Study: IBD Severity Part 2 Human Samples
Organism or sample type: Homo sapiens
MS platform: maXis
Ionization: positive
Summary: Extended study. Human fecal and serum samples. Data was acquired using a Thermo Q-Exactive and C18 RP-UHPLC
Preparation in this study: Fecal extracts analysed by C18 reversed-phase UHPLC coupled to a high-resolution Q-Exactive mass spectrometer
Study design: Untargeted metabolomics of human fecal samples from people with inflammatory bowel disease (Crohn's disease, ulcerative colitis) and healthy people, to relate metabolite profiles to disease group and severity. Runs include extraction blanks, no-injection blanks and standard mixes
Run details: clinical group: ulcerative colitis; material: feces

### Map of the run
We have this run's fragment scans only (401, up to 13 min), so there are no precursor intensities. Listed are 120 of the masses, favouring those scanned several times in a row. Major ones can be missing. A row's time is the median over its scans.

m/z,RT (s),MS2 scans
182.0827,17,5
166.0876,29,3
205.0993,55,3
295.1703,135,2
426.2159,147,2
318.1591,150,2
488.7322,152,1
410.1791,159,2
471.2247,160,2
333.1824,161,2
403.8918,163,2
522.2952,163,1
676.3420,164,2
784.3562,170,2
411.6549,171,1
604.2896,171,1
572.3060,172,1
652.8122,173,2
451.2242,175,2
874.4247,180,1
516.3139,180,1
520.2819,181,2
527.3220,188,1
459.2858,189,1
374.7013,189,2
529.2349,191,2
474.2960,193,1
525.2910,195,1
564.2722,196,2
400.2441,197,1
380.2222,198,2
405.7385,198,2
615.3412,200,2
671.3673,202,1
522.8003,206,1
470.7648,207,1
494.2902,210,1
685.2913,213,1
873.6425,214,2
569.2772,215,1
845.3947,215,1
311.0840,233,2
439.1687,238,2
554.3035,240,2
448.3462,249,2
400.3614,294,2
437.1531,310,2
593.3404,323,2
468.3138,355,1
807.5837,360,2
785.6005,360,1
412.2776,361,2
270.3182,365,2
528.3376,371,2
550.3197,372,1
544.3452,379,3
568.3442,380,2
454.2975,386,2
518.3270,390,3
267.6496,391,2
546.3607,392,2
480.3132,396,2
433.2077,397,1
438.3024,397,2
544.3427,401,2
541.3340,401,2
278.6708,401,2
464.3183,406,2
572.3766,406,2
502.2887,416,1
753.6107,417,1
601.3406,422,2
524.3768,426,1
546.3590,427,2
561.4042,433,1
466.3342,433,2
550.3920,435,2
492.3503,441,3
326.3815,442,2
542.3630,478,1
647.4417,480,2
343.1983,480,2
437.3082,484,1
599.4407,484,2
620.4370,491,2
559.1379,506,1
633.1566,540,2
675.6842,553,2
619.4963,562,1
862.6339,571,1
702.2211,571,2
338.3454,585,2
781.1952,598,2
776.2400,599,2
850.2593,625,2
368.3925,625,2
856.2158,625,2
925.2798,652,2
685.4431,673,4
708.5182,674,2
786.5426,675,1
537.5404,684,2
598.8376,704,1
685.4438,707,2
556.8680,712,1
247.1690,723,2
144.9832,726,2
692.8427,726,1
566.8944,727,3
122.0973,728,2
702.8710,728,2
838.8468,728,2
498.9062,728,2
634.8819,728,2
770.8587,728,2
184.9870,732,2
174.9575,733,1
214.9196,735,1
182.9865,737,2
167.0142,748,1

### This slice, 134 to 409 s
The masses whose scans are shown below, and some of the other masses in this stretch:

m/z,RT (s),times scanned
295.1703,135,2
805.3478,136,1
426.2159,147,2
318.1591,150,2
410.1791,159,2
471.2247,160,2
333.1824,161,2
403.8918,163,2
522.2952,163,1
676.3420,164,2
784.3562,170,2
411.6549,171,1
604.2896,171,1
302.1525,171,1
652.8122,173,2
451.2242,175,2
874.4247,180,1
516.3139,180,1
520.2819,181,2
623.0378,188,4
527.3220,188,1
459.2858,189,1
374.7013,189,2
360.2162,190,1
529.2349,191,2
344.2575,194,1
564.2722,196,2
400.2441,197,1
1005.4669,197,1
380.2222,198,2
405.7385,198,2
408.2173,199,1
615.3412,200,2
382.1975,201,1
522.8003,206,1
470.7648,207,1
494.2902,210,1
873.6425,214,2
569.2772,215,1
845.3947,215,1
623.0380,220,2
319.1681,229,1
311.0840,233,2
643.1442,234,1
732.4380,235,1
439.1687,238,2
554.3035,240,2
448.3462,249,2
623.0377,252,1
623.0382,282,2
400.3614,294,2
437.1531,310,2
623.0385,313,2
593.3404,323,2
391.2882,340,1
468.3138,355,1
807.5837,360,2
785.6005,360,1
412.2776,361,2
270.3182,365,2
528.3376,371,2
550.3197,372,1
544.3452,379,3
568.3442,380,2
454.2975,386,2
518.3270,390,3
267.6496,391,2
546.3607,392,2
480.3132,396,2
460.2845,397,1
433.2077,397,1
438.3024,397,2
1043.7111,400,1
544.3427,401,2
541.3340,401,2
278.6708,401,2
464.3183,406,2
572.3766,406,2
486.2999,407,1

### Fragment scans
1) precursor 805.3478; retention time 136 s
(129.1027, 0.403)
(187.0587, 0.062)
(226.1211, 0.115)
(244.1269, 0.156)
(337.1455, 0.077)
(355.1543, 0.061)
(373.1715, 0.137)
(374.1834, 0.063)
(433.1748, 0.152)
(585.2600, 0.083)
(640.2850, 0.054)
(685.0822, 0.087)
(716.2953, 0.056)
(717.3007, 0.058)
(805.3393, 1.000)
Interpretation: Best ion formula, uncertain: C32H53N8O14S+.
Assigned peaks:
  805.3393 C32H53N8O14S+ (precursor)
  716.2953 C29H46N7O12S+ (loss of C3H7NO2)
  129.1027 C6H13N2O+

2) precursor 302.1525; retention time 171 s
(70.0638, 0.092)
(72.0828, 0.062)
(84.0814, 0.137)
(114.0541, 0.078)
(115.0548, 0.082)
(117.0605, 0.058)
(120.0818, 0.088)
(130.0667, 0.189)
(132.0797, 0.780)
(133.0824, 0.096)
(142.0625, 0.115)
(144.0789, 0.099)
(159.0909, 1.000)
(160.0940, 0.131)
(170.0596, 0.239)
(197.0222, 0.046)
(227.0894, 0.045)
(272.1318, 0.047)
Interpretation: Likely trp-pro, NC(Cc1c[nH]c2ccccc12)C(=O)N1CCCC1C(=O)O or a close isomer (C16H19N3O3, [M+H]+). Class: Carboxylic acids and derivatives.
Assigned peaks:
  170.0596 C11H8NO+ (loss of C5H12N2O2)
  159.0909 C10H11N2+ (loss of C6H9NO3)
  144.0789 C10H10N+ (loss of C6H10N2O3)
  132.0797 C9H10N+ (loss of C7H10N2O3)
  130.0667 C9H8N+ (loss of C7H12N2O3)
  120.0818 C8H10N+ (loss of C8H10N2O3)
  115.0548 C9H7+ (loss of C7H13N3O3)
  114.0541 C5H8NO2+ (loss of C11H12N2O)
  84.0814 C5H10N+
  70.0638 C4H8N+

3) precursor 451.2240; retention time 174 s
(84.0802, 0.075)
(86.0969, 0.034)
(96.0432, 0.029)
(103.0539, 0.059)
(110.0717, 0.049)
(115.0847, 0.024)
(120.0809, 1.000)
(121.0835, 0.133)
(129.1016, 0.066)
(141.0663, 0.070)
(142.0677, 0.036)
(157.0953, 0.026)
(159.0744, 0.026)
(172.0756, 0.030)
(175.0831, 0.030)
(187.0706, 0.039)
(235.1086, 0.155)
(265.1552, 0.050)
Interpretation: Likely formula C21H30N4O7 ([M+H]+, ion C21H31N4O7+). Class: Polypeptides. A better scan would help confirm this.
Candidates for C21H30N4O7 [M+H]+, with the chance of each:
  CC(N)C(=O)NC(CC(=O)O)C(=O)NC(Cc1ccccc1)C(=O)NC(C(=O)O)C(C)C (in silico), p=0.16
  not listed, p=0.84
Assigned peaks:
  141.0663 C6H9N2O2+
  129.1016 C6H13N2O+
  120.0809 C8H10N+
  110.0717 C5H8N3+
  103.0539 C8H7+
  84.0802 C5H10N+

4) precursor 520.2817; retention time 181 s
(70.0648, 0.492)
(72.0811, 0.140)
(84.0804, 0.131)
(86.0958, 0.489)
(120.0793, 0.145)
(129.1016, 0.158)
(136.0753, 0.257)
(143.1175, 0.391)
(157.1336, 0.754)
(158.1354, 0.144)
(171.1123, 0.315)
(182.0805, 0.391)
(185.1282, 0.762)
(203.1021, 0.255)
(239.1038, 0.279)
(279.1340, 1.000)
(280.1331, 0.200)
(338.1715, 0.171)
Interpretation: Best ion formula, uncertain: C25H38N5O7+. A better scan would help confirm this.
Assigned peaks:
  280.1331 C18H18NO2+
  279.1340 C14H19N2O4+
  203.1021 C8H15N2O4+
  185.1282 C9H17N2O2+
  182.0805 C9H12NO3+
  171.1123 C8H15N2O2+
  157.1336 C8H17N2O+
  143.1175 C7H15N2O+
  136.0753 C8H10NO+
  129.1016 C6H13N2O+
  120.0793 C8H10N+
  86.0958 C5H12N+
  84.0804 C5H10N+
  72.0811 C4H10N+
  70.0648 C4H8N+

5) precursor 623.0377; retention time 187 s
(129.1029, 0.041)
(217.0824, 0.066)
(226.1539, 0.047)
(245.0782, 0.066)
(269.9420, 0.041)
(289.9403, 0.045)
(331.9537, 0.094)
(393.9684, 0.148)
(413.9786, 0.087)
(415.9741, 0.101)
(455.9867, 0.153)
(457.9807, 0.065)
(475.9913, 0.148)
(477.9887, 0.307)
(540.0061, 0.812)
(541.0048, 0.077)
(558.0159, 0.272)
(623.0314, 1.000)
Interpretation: Likely inorganic or metal-containing ion. A better scan would help confirm this.

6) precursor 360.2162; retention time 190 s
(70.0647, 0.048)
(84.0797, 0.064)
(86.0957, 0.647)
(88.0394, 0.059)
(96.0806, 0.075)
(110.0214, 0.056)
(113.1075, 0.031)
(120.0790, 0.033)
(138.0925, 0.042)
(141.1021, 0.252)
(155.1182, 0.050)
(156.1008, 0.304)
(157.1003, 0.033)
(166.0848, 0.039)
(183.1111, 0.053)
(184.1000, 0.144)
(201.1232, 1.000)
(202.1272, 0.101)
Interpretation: Likely formula C16H29N3O6 ([M+H]+, ion C16H30N3O6+).
Candidates for C16H29N3O6 [M+H]+, with the chance of each:
  Asp-Ile-Ile, CCC(C)C(NC(=O)C(NC(=O)C(N)CC(=O)O)C(C)CC)C(=O)O, p=0.11
  Asp-Leu-Ile, CCC(C)C(NC(=O)C(CC(C)C)NC(=O)C(N)CC(=O)O)C(=O)O, p=0.08
  Asp-Leu-Leu, CC(C)CC(NC(=O)C(CC(C)C)NC(=O)C(N)CC(=O)O)C(=O)O, p=0.07
  Asp-Ile-Leu, CCC(C)C(NC(=O)C(N)CC(=O)O)C(=O)NC(CC(C)C)C(=O)O, p=0.07
  not listed, p=0.67
Assigned peaks:
  201.1232 C9H17N2O3+ (loss of C7H13NO3)
  183.1111 C9H15N2O2+ (loss of C7H15NO4)
  156.1008 C8H14NO2+
  155.1182 C8H15N2O+
  141.1021 C7H13N2O+
  138.0925 C8H12NO+
  96.0806 C6H10N+
  88.0394 C3H6NO2+
  86.0957 C5H12N+
  84.0797 C5H10N+
  70.0647 C4H8N+

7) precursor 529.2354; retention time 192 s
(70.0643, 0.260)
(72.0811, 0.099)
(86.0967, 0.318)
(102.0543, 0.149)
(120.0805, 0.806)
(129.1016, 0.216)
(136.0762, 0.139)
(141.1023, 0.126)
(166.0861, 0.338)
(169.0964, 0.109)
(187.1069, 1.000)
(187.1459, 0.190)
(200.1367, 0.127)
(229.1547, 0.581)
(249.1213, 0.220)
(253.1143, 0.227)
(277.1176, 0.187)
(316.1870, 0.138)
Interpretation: Likely formula C26H32N4O8 ([M+H]+, ion C26H33N4O8+). Class: Polypeptides. A better scan would help confirm this.
Candidates for C26H32N4O8 [M+H]+, with the chance of each:
  NC(Cc1ccccc1)C(=O)NC(CCC(=O)O)C(=O)NC(CO)C(=O)NC(Cc1ccccc1)C(=O)O (in silico), p=0.19
  not listed, p=0.81
Assigned peaks:
  277.1176 C14H17N2O4+
  253.1143 C7H17N4O6+
  229.1547 C11H21N2O3+
  200.1367 C9H18N3O2+
  187.1069 C8H15N2O3+
  169.0964 C8H13N2O2+
  166.0861 C9H12NO2+
  141.1023 C7H13N2O+
  136.0762 C8H10NO+
  129.1016 C6H13N2O+
  120.0805 C8H10N+
  102.0543 C4H8NO2+
  86.0967 C5H12N+
  72.0811 C4H10N+
  70.0643 C4H8N+

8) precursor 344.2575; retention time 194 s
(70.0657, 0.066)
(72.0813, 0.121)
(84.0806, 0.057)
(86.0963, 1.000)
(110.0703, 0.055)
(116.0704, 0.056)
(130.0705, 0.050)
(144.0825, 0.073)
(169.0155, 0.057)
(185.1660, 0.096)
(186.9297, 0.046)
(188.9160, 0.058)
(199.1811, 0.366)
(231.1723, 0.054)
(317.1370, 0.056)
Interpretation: Tentatively Leu-Leu-Val, CC(C)CC(N)C(=O)NC(CC(C)C)C(=O)NC(C(=O)O)C(C)C or a related isomer (C17H33N3O4, [M+H]+).
Assigned peaks:
  199.1811 C11H23N2O+ (loss of C6H11NO3)
  185.1660 C10H21N2O+ (loss of C7H13NO3)
  116.0704 C5H10NO2+
  110.0703 C5H8N3+
  86.0963 C5H12N+
  84.0806 C5H10N+
  72.0813 C4H10N+
  70.0657 C4H8N+

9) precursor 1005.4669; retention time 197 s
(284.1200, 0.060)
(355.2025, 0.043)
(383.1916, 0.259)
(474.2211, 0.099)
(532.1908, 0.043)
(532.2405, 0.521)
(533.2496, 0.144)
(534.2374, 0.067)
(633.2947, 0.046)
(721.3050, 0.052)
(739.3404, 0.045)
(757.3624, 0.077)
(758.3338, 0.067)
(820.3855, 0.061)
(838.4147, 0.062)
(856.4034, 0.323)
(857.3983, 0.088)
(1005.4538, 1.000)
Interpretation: Best ion formula, uncertain: C46H66N10NaO14+. Another ion of the same compound would help confirm this.

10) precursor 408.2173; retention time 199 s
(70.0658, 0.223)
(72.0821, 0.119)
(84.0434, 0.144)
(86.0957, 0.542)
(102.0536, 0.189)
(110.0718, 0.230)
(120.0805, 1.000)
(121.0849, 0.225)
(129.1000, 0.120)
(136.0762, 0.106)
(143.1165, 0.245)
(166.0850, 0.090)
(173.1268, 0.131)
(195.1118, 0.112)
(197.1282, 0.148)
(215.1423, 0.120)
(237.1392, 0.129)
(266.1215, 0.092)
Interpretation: Best ion formula, uncertain: C20H30N3O6+. A better scan would help confirm this.
Candidates for C20H29N3O6 [M+H]+, with the chance of each:
  Glu-Phe-Leu, CC(C)CC(NC(=O)C(Cc1ccccc1)NC(=O)C(N)CCC(=O)O)C(=O)O, p=0.29
  Glu-Phe-Ile, CCC(C)C(NC(=O)C(Cc1ccccc1)NC(=O)C(N)CCC(=O)O)C(=O)O, p=0.08
  not listed, p=0.63
Assigned peaks:
  215.1423 C15H19O+ (loss of C5H11N3O5)
  197.1282 C10H17N2O2+
  195.1118 C10H15N2O2+
  173.1268 C8H17N2O2+
  166.0850 C9H12NO2+
  143.1165 C7H15N2O+
  136.0762 C8H10NO+
  120.0805 C8H10N+
  110.0718 C5H8N3+
  102.0536 C4H8NO2+
  86.0957 C5H12N+
  84.0434 C4H6NO+
  72.0821 C4H10N+
  70.0658 C4H8N+

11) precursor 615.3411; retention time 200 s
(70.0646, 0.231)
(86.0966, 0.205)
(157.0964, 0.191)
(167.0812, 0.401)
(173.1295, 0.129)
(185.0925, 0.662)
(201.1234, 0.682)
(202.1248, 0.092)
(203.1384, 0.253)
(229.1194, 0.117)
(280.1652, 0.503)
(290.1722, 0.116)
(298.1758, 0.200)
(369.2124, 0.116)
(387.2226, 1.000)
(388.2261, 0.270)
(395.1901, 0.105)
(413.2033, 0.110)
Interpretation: Likely formula C27H46N6O10 ([M+H]+, ion C27H47N6O10+).
Assigned peaks:
  413.2033 C18H29N4O7+
  298.1758 C14H24N3O4+
  280.1652 C14H22N3O3+
  203.1384 C9H19N2O3+
  201.1234 C9H17N2O3+
  185.0925 C8H13N2O3+
  173.1295 C8H17N2O2+
  167.0812 C8H11N2O2+
  157.0964 C7H13N2O2+
  86.0966 C5H12N+
  70.0646 C4H8N+

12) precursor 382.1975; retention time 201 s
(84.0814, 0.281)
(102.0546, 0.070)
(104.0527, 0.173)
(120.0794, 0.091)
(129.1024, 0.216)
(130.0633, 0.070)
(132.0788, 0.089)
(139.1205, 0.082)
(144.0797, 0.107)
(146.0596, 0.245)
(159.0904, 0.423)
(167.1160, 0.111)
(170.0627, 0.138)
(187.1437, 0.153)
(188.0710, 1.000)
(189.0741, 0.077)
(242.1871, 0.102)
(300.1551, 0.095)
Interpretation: Likely formula C16H29N3O6 ([M+Na]+, ion C16H29N3NaO6+). Another ion of the same compound would help confirm this.
Assigned peaks:
  188.0710 C11H10NO2+
  146.0596 C9H8NO+
  139.1205 C6H16N2Na+
  129.1024 C6H13N2O+
  102.0546 C4H8NO2+
  84.0814 C5H10N+

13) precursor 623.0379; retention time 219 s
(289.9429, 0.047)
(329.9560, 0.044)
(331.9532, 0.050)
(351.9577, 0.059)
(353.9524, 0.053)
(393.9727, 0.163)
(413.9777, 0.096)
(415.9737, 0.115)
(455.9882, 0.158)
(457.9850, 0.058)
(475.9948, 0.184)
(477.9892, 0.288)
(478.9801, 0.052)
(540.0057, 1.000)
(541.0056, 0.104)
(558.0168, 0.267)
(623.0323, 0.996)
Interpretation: Likely inorganic or metal-containing ion. A better scan would help confirm this.

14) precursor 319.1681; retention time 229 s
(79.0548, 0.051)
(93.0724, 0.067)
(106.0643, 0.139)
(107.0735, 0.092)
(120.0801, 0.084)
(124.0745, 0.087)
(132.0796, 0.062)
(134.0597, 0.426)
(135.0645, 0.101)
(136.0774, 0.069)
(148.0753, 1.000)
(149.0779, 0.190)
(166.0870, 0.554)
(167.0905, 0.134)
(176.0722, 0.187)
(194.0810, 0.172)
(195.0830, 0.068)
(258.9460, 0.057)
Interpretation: Likely formula C17H22N2O4 ([M+H]+, ion C17H23N2O4+).
Assigned peaks:
  194.0810 C10H12NO3+ (loss of C7H11NO)
  176.0722 C10H10NO2+ (loss of C7H13NO2)
  166.0870 C9H12NO2+ (loss of C8H11NO2)
  148.0753 C9H10NO+ (loss of C8H13NO3)
  134.0597 C8H8NO+ (loss of C9H15NO3)
  132.0796 C9H10N+ (loss of C8H13NO4)
  124.0745 C7H10NO+ (loss of C10H13NO3)
  120.0801 C8H10N+ (loss of C9H13NO4)
  106.0643 C7H8N+
  79.0548 C6H7+

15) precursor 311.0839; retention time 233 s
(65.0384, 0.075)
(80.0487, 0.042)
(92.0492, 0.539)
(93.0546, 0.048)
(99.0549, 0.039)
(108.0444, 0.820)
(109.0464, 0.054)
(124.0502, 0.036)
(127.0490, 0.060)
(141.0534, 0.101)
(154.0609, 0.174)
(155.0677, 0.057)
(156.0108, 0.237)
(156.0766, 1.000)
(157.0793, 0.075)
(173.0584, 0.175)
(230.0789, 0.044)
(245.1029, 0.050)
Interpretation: [M+H]+ of C12H14N4O4S; best candidate, uncertain: Sulfadimethoxine, COc1cc(NS(=O)(=O)c2ccc(N)cc2)nc(OC)n1. Class: Benzene and substituted derivatives. A better scan would help confirm this.
Candidates for C12H14N4O4S [M+H]+, with the chance of each:
  Sulfadimethoxine, COc1cc(NS(=O)(=O)c2ccc(N)cc2)nc(OC)n1, p=0.68
  Sulfadoxine, COc1ncnc(NS(=O)(=O)c2ccc(N)cc2)c1OC, p=0.07
  sulphamoprine, COc1cc(OC)nc(NS(=O)(=O)c2ccc(N)cc2)n1, p=0.05
  not listed, p=0.20
Assigned peaks:
  245.1029 C12H13N4O2+ (loss of H2O2S)
  156.0766 C6H10N3O2+ (loss of C6H5NO2S)
  156.0108 C6H6NO2S+ (loss of C6H9N3O2)
  154.0609 C6H8N3O2+ (loss of C6H7NO2S)
  141.0534 C7H9O3+ (loss of C5H6N4OS)
  127.0490 C5H7N2O2+ (loss of C7H8N2O2S)
  108.0444 C6H6NO+
  92.0492 C6H6N+
  80.0487 C5H6N+
  65.0384 C5H5+

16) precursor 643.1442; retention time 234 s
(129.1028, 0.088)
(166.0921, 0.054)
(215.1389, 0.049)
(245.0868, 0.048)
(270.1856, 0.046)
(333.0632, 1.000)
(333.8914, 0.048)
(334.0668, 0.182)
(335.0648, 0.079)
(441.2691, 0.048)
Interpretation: Comes out with scan 15, and the two masses fit one molecule, C12H14N4O4S, as [M+H]+ there and [2M+Na]+ here. That would make the ion C24H28N8NaO8S2+.
Assigned peaks:
  129.1028 C6H13N2O+

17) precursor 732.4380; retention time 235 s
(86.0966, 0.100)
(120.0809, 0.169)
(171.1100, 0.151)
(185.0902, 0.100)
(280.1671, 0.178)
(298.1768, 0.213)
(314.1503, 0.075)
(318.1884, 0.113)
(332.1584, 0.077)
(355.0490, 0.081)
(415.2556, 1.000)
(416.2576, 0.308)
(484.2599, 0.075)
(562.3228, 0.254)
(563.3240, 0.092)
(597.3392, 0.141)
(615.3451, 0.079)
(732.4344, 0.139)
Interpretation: Likely formula C36H57N7O9 ([M+H]+, ion C36H58N7O9+).
Assigned peaks:
  732.4344 C36H58N7O9+ (precursor)
  120.0809 C8H10N+
  86.0966 C5H12N+

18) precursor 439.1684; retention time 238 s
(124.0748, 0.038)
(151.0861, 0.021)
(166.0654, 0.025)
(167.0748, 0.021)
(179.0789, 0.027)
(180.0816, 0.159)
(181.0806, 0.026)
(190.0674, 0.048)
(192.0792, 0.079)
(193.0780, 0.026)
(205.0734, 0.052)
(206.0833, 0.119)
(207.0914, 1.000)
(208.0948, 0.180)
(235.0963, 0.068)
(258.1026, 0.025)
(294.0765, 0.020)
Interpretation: Tentatively CC(O)CCc1nc(Cl)c(CO)n1Cc1ccc(-c2ccccc2-c2nn[nH]n2)cc1 or a related isomer (C22H23ClN6O2, [M+H]+).
Candidates for C22H23ClN6O2 [M+H]+, with the chance of each:
  CC(O)CCc1nc(Cl)c(CO)n1Cc1ccc(-c2ccccc2-c2nn[nH]n2)cc1, p=0.41
  CCCC(O)c1nc(Cl)c(CO)n1Cc1ccc(-c2ccccc2-c2nn[nH]n2)cc1, p=0.06
  not listed, p=0.53
Assigned peaks:
  180.0816 C13H10N+

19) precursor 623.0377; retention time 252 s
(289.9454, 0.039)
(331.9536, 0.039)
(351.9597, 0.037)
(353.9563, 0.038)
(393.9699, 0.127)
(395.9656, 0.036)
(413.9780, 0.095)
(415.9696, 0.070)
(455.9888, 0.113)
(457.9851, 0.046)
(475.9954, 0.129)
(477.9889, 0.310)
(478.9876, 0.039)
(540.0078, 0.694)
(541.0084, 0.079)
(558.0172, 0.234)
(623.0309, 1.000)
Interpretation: Likely inorganic or metal-containing ion. A better scan would help confirm this.

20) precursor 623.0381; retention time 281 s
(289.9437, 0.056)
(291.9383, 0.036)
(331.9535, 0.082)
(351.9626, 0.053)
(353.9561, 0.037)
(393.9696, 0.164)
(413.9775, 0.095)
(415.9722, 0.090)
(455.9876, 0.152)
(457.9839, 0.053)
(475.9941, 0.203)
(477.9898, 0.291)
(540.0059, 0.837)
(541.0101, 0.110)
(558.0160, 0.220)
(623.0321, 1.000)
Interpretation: Likely inorganic or metal-containing ion. A better scan would help confirm this.

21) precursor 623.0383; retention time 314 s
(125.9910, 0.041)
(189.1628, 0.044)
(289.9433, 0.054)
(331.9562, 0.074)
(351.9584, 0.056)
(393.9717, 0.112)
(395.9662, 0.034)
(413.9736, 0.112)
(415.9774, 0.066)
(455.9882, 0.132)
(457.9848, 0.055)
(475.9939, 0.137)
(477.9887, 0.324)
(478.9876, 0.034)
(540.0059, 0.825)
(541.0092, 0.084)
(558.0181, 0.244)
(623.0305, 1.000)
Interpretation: Likely inorganic or metal-containing ion. A better scan would help confirm this.

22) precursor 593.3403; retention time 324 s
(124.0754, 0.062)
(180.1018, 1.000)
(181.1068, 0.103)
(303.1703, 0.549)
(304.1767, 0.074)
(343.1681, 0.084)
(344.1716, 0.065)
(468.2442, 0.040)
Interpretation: Best ion formula, uncertain: C33H45N4O6+. A better scan would help confirm this.
Candidates for C33H44N4O6 [M+H]+, with the chance of each:
  Urobilinogen, CCC1=C(C)C(Cc2[nH]c(Cc3[nH]c(CC4NC(=O)C(C)=C4CC)c(C)c3CCC(=O)O)c(CCC(=O)O)c2C)NC1=O, p=0.25
  CCC1=C(C)C(Cc2[nH]c(Cc3[nH]c(CC4NC(=O)C(CC)=C4C)c(C)c3CCC(=O)O)c(CCC(=O)O)c2C)NC1=O, p=0.03
  not listed, p=0.72
Assigned peaks:
  180.1018 C10H14NO2+
  124.0754 C7H10NO+

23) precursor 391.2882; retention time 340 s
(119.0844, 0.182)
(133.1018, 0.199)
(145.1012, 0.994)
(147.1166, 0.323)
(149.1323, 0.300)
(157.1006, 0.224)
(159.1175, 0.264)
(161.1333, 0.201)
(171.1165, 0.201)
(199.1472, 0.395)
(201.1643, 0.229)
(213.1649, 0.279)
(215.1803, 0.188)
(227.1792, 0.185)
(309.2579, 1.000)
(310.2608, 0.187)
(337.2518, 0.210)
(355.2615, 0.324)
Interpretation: [M+H]+ of C24H38O4; best candidate, uncertain: 12-Ketolithocholic acid, CC(CCC(=O)O)C1CCC2C3CCC4CC(O)CCC4(C)C3CC(=O)C12C.
Candidates for C24H38O4 [M+H]+, with the chance of each:
  12-Ketolithocholic acid, CC(CCC(=O)O)C1CCC2C3CCC4CC(O)CCC4(C)C3CC(=O)C12C, p=0.56
  CC(CC(O)C(=O)O)C1CCC2C3CCC4CCCCC4(C)C3CC(=O)C12C, p=0.05
  7beta-Hydroxy-12-oxo-5beta-cholan-24-oic Acid, CC(CCC(=O)O)C1CCC2C3C(O)CC4CCCCC4(C)C3CC(=O)C12C, p=0.04
  not listed, p=0.35
Assigned peaks:
  355.2615 C24H35O2+ (loss of 2 H2O)
  337.2518 C24H33O+ (loss of 3 H2O)
  309.2579 C23H33+
  227.1792 C17H23+ (loss of C7H16O4)
  215.1803 C16H23+ (loss of C8H16O4)
  213.1649 C16H21+ (loss of C8H18O4)
  201.1643 C15H21+ (loss of C9H18O4)
  199.1472 C15H19+ (loss of C9H20O4)
  171.1165 C13H15+
  161.1333 C12H17+
  159.1175 C12H15+
  157.1006 C12H13+
  149.1323 C11H17+
  147.1166 C11H15+
  145.1012 C11H13+
  133.1018 C10H13+
  119.0844 C9H11+

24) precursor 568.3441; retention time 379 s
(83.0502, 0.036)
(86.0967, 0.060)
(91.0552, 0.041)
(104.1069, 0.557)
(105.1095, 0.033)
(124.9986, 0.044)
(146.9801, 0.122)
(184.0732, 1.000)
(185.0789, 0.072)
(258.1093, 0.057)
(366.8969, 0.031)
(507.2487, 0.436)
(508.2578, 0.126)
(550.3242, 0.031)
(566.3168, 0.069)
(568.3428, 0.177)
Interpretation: Probably LPC 22:6, C30H50NO7P, as [M+H]+.
Assigned peaks:
  568.3428 C30H51NO7P+ (precursor)
  124.9986 C2H6O4P+
  104.1069 C5H14NO+
  91.0552 C7H7+
  86.0967 C5H12N+

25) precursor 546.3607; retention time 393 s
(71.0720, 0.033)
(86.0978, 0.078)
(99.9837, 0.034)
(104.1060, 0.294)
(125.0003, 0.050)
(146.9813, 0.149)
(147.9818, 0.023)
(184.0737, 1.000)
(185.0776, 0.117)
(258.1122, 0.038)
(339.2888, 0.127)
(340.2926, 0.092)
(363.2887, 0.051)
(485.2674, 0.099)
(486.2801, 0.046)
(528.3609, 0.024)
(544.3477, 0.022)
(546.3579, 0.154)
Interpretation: Probably LPC 20:3, C28H52NO7P, as [M+H]+.
Assigned peaks:
  546.3579 C28H53NO7P+ (precursor)
  363.2887 C23H39O3+ (loss of C5H14NO4P)
  339.2888 C21H39O3+
  125.0003 C2H6O4P+
  104.1060 C5H14NO+
  86.0978 C5H12N+

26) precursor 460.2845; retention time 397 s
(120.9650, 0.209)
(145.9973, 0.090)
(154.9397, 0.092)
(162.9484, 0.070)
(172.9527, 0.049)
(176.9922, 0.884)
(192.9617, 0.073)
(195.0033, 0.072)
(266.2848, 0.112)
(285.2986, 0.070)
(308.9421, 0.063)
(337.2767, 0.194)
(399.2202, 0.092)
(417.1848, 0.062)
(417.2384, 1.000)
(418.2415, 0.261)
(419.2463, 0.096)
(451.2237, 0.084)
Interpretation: A weak lead: LPE O-16:1, C21H44NO6P, [M+Na]+.
Assigned peaks:
  417.2384 C19H39NaO6P+ (loss of C2H5N)
  266.2848 C18H36N+ (loss of C3H8NaO6P)
  176.9922 C3H7NaO5P+
  145.9973 C2H6NNaO3P+

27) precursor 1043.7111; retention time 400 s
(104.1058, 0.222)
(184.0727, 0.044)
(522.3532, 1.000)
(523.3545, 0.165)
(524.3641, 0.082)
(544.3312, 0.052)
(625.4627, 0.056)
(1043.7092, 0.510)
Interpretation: Composition C52H105N2O14P2+; not identified further. Much of the strong signal is not assigned to this ion.

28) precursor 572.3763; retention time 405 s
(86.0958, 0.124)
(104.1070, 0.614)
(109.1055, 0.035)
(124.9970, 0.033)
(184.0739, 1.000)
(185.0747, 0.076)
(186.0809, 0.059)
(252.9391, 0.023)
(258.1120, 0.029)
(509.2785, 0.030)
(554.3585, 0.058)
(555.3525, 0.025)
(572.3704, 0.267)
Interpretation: Probably LPC 22:4, C30H54NO7P, as [M+H]+. A better scan would help confirm this.
Assigned peaks:
  572.3704 C30H55NO7P+ (precursor)
  554.3585 C30H53NO6P+ (loss of H2O)
  104.1070 C5H14NO+
  86.0958 C5H12N+

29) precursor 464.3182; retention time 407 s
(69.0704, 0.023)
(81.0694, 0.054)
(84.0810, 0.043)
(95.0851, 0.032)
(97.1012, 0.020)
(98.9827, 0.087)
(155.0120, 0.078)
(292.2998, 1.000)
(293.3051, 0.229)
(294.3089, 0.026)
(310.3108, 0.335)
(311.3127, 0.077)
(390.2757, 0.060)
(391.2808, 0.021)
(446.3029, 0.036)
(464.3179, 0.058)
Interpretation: A weak lead: LPE O-18:2, C23H46NO6P, [M+H]+. A better scan would help confirm this.
Assigned peaks:
  464.3179 C23H47NO6P+ (precursor)
  390.2757 C20H41NO4P+ (loss of C3H6O2)
  310.3108 C20H40NO+ (loss of C3H7O5P)
  292.2998 C20H38N+ (loss of C3H9O6P)
  98.9827 H4O4P+
  84.0810 C5H10N+
  81.0694 C6H9+

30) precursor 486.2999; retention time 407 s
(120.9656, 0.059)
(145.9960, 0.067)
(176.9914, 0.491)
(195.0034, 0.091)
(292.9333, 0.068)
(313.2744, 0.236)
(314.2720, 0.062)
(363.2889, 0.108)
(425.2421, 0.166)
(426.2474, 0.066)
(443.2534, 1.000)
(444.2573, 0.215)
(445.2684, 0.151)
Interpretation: Appears at about the same time as scan 29, and the two masses fit one molecule, C23H46NO6P, as [M+H]+ there and [M+Na]+ here. Probably LPE O-18:2, C23H46NO6P, as [M+Na]+.
Assigned peaks:
  443.2534 C21H41NaO6P+ (loss of C2H5N)
  425.2421 C21H39NaO5P+ (loss of C2H7NO)
  313.2744 C19H37O3+ (loss of C4H9NNaO3P)
  176.9914 C3H7NaO5P+
  145.9960 C2H6NNaO3P+

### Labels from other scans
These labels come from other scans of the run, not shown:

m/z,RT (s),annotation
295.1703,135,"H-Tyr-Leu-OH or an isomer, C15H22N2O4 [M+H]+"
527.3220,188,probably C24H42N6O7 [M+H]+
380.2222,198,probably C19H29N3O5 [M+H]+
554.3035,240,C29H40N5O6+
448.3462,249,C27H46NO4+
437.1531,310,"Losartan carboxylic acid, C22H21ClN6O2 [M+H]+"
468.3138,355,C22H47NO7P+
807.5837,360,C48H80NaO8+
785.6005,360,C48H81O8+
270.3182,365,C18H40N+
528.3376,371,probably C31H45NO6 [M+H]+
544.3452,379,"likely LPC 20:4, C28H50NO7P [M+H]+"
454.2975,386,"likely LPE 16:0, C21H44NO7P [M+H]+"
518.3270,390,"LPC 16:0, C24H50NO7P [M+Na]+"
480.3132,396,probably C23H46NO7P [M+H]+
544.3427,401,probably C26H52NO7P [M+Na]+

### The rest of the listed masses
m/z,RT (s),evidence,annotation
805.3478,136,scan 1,tentatively C32H53N8O14S+
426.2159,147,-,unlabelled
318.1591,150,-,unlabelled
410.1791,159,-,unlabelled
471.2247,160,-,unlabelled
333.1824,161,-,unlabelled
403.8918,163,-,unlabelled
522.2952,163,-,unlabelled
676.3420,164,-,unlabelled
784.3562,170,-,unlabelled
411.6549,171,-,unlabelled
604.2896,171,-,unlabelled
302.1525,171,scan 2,"likely trp-pro or an isomer, C16H19N3O3 [M+H]+"
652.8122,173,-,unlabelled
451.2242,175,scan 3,probably C21H30N4O7 [M+H]+
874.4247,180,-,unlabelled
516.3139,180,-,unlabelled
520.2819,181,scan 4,tentatively C25H38N5O7+
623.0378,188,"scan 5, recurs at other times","probably an inorganic or metal-containing ion (perhaps background, or a peak's tail)"
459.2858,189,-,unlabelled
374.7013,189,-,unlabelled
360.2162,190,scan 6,probably C16H29N3O6 [M+H]+
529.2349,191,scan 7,probably C26H32N4O8 [M+H]+
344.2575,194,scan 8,"tentatively Leu-Leu-Val or an isomer, C17H33N3O4 [M+H]+"
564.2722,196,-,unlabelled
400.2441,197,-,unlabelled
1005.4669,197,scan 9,tentatively C46H66N10NaO14+
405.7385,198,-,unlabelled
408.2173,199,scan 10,tentatively C20H30N3O6+
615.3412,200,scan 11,probably C27H46N6O10 [M+H]+
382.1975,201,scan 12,probably C16H29N3O6 [M+Na]+
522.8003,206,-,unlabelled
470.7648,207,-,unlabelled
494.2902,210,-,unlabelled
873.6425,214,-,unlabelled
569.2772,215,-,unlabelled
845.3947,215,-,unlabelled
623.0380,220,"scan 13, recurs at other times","probably an inorganic or metal-containing ion (perhaps background, or a peak's tail)"
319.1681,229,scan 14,probably C17H22N2O4 [M+H]+
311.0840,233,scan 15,"tentatively Sulfadimethoxine, C12H14N4O4S [M+H]+, often an added standard"
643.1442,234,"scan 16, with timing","probably [2M+Na]+ of the molecule that gives 311.0840 (tentatively Sulfadimethoxine), often an added standard"
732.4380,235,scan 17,probably C36H57N7O9 [M+H]+
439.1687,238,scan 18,"tentatively CC(O)CCc1nc(Cl)c(CO)n1Cc1ccc(-c2ccccc2-c2nn[nH]n2)cc1 or an isomer, C22H23ClN6O2 [M+H]+"
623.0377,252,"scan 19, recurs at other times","probably an inorganic or metal-containing ion (perhaps background, or a peak's tail)"
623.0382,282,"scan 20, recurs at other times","probably an inorganic or metal-containing ion (perhaps background, or a peak's tail)"
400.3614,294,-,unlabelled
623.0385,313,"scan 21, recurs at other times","probably an inorganic or metal-containing ion (perhaps background, or a peak's tail)"
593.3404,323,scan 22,tentatively C33H45N4O6+
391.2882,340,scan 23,"tentatively 12-Ketolithocholic acid, C24H38O4 [M+H]+"
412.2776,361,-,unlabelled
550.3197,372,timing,probably [M+Na]+ of the molecule that gives 528.3376 (C31H45NO6)
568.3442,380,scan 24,"likely LPC 22:6, C30H50NO7P [M+H]+"
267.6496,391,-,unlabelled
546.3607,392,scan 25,"likely LPC 20:3, C28H52NO7P [M+H]+"
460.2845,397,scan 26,"tentatively LPE O-16:1, C21H44NO6P [M+Na]+"
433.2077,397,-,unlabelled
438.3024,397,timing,probably [M+H]+ of the molecule that gives 460.2845 (tentatively LPE O-16:1)
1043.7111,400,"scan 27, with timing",probably [2M+H]+ of the molecule that gives 544.3427 (C26H52NO7P)
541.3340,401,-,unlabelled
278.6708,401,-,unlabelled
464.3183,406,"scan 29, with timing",probably [M+H]+ of the molecule that gives 486.2999 (likely LPE O-18:2)
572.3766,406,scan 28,"likely LPC 22:4, C30H54NO7P [M+H]+"
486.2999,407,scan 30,"likely LPE O-18:2, C23H46NO6P [M+Na]+"

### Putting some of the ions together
- At 233 s, 2 masses probably come from one molecule, tentatively Sulfadimethoxine (C12H14N4O4S), often an added standard: 311.0840 [M+H]+ and 643.1442 [2M+Na]+.
- At 371 s, 2 masses probably come from one molecule, C31H45NO6: 528.3376 [M+H]+ and 550.3197 [M+Na]+.
- At 397 s, 2 masses probably come from one molecule, tentatively LPE O-16:1 (C21H44NO6P): 460.2845 [M+Na]+ and 438.3024 [M+H]+.
- At 401 s, 2 masses probably come from one molecule, C26H52NO7P: 544.3427 [M+Na]+ and 1043.7111 [2M+H]+.
- At 407 s, 2 masses probably come from one molecule, likely LPE O-18:2 (C23H46NO6P): 486.2999 [M+Na]+ and 464.3183 [M+H]+.